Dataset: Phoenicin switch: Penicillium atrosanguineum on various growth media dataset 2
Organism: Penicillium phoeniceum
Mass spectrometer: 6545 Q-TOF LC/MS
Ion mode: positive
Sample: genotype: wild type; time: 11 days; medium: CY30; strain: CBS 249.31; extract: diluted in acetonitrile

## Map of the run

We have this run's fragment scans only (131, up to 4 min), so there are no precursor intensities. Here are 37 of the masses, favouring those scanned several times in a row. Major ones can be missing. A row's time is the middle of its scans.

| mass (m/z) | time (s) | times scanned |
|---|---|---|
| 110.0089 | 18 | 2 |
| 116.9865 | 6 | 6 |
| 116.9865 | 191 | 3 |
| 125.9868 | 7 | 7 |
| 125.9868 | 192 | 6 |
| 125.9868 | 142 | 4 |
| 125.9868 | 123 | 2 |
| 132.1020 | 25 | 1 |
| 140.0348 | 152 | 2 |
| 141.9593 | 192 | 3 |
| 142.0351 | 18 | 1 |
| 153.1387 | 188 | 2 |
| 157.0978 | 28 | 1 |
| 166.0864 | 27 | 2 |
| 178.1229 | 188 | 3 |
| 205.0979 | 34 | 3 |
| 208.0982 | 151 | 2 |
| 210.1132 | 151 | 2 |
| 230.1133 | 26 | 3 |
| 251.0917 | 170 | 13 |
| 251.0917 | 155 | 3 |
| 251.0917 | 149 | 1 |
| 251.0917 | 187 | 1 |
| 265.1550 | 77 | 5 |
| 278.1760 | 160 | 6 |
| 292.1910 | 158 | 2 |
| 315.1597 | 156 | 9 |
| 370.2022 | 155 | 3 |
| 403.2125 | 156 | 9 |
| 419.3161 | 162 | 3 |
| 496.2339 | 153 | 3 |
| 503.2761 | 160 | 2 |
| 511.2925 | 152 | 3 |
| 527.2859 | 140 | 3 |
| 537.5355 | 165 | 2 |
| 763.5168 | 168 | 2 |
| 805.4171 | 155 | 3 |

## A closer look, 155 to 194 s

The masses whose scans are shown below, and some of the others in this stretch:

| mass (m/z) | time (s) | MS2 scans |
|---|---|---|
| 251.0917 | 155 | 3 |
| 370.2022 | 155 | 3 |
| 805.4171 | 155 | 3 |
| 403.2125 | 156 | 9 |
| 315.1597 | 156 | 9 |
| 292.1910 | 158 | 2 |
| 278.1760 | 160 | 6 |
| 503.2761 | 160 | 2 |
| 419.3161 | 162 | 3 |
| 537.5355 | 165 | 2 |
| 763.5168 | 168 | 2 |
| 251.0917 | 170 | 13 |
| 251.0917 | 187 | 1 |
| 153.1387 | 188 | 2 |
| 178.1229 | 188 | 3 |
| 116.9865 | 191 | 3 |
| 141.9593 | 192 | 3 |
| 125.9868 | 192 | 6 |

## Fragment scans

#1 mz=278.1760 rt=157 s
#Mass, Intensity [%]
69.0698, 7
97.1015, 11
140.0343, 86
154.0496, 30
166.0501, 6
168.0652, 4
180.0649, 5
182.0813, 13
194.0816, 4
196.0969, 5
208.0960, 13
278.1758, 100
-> [M+H]+ of C16H23NO3. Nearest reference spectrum 2-hydroxy-6,6a,8,10-tetramethyl-6,7,8,9,10,10a-hexahydroisochromeno[4,3-c]pyridin-1-one, CC1CC(C)C2c3c(ccn(O)c3=O)OC(C)C2(C)C1; the fit is partial, so an isomer is as likely.
Peak assignments: 140.0343 = C6H6NO3+ | 154.0496 = C7H8NO3+ | 166.0501 = C8H8NO3+ | 168.0652 = C8H10NO3+ | 180.0649 = C9H10NO3+ | 182.0813 = C9H12NO3+ | 194.0816 = C10H12NO3+ | 196.0969 = C10H14NO3+ | 208.0960 = C11H14NO3+ | 278.1758 = C16H24NO3+ (precursor)

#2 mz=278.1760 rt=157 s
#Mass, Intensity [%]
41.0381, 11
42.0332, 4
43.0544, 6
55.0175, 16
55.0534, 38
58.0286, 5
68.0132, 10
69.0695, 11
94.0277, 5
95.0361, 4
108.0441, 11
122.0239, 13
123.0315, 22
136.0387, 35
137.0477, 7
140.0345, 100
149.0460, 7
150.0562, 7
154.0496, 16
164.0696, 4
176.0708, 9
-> Tentative composition C16H24NO3+.
Peak assignments: 41.0381 = C3H5+ | 42.0332 = C2H4N+ | 43.0544 = C3H7+ | 55.0175 = C3H3O+ | 55.0534 = C4H7+ | 58.0286 = C2H4NO+ | 68.0132 = C3H2NO+ | 69.0695 = C5H9+ | 94.0277 = C5H4NO+ | 108.0441 = C6H6NO+ | 122.0239 = C6H4NO2+ | 136.0387 = C7H6NO2+ | 140.0345 = C6H6NO3+ | 150.0562 = C8H8NO2+ | 154.0496 = C7H8NO3+ | 164.0696 = C9H10NO2+ | 176.0708 = C10H10NO2+
Possible structures for C16H23NO3 [M+H]+ (probability): 0.10 Cordypyridone B, C=CC1(C)CC(C)CC(C)C1c1c(O)ccn(O)c1=O | 0.10 CC1CC(C)C2c3c(ccn(O)c3=O)OC(C)C2(C)C1 | 0.04 Hypocrellutin A, CC1CC(C)C2c3c(ccn(O)c3=O)OC(C)(C1)C2C | 0.03 C=CCC1CC(C)CC(C)C1c1c(O)ccn(O)c1=O | 0.73 not listed

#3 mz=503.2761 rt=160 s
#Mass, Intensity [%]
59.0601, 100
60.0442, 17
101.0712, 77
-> Low-mass fragments fit 101.0712 C4H9N2O+, 60.0442 C2H6NO+, 59.0601 C2H7N2+.

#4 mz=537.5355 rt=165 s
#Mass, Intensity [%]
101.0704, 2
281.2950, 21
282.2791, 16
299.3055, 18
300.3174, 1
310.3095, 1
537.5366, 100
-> Likely N-[2-(hexadecanoylamino)ethyl]hexadecanamide, CCCCCCCCCCCCCCCC(=O)NCCNC(=O)CCCCCCCCCCCCCCC or a close isomer (C34H68N2O2, [M+H]+).
Peak assignments: 101.0704 = C4H9N2O+ | 281.2950 = C18H37N2+ | 282.2791 = C18H36NO+ | 299.3055 = C18H39N2O+ | 310.3095 = C20H40NO+ | 537.5366 = C34H69N2O2+ (precursor)

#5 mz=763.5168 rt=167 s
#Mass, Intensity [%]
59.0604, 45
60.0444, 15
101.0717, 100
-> Low-mass fragments fit 101.0717 C4H9N2O+, 60.0444 C2H6NO+, 59.0604 C2H7N2+.

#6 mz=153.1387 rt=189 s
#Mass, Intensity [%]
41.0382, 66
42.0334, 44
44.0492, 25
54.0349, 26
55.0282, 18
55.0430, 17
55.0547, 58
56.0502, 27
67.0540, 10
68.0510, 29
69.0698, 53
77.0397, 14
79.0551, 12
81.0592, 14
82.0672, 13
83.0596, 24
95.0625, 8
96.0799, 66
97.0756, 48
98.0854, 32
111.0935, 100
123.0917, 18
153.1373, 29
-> The ion is C9H17N2+.
Peak assignments: 41.0382 = C3H5+ | 42.0334 = C2H4N+ | 44.0492 = C2H6N+ | 54.0349 = C3H4N+ | 55.0282 = C2H3N2+ | 55.0547 = C4H7+ | 56.0502 = C3H6N+ | 67.0540 = C5H7+ | 68.0510 = C4H6N+ | 69.0698 = C5H9+ | 77.0397 = C6H5+ | 79.0551 = C6H7+ | 83.0596 = C4H7N2+ | 96.0799 = C6H10N+ | 97.0756 = C5H9N2+ | 123.0917 = C7H11N2+ | 153.1373 = C9H17N2+ (precursor)

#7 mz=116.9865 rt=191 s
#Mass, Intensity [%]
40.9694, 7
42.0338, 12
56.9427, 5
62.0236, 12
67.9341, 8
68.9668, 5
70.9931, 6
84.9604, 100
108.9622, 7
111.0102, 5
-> Reads as inorganic or metal-containing ion.

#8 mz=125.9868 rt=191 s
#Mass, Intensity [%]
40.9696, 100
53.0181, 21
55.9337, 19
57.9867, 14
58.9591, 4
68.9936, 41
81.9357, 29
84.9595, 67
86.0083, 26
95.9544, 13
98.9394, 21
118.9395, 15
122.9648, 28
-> Reads as inorganic or metal-containing ion. A better scan would help confirm this.

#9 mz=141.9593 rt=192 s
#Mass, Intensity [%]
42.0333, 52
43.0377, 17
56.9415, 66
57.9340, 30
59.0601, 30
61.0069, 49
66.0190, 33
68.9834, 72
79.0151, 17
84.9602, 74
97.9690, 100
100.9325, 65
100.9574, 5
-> Reads as inorganic or metal-containing ion. A better scan would help confirm this.

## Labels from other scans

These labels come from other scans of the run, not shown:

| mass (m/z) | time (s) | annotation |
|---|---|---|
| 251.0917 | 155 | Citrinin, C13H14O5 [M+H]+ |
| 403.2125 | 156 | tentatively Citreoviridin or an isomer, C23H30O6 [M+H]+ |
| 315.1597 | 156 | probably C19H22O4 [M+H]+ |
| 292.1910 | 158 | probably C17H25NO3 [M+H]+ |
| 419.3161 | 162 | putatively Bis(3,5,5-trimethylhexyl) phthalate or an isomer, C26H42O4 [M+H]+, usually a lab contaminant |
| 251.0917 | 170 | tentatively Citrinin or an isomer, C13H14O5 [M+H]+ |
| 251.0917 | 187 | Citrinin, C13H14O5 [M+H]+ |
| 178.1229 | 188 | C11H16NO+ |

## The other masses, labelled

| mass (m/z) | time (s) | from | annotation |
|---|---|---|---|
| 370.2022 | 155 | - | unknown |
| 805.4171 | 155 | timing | probably [2M+H]+ of the molecule that gives 403.2125 (tentatively Citreoviridin or an isomer) |
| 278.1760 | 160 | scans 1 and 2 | tentatively 2-hydroxy-6,6a,8,10-tetramethyl-6,7,8,9,10,10a-hexahydroisochromeno[4,3-c]pyridin-1-one or an isomer, C16H23NO3 [M+H]+ |
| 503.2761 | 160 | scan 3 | unknown |
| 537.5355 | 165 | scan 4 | likely N-[2-(hexadecanoylamino)ethyl]hexadecanamide or an isomer, C34H68N2O2 [M+H]+, usually a lab contaminant |
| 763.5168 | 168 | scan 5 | unknown |
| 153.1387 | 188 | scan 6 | C9H17N2+ |
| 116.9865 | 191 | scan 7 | probably an inorganic or metal-containing ion |
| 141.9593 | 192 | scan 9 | probably an inorganic or metal-containing ion |
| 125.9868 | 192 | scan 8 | probably an inorganic or metal-containing ion |

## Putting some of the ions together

- At 156 s, 2 masses probably come from one molecule, tentatively Citreoviridin or an isomer (C23H30O6): 403.2125 [M+H]+ and 805.4171 [2M+H]+.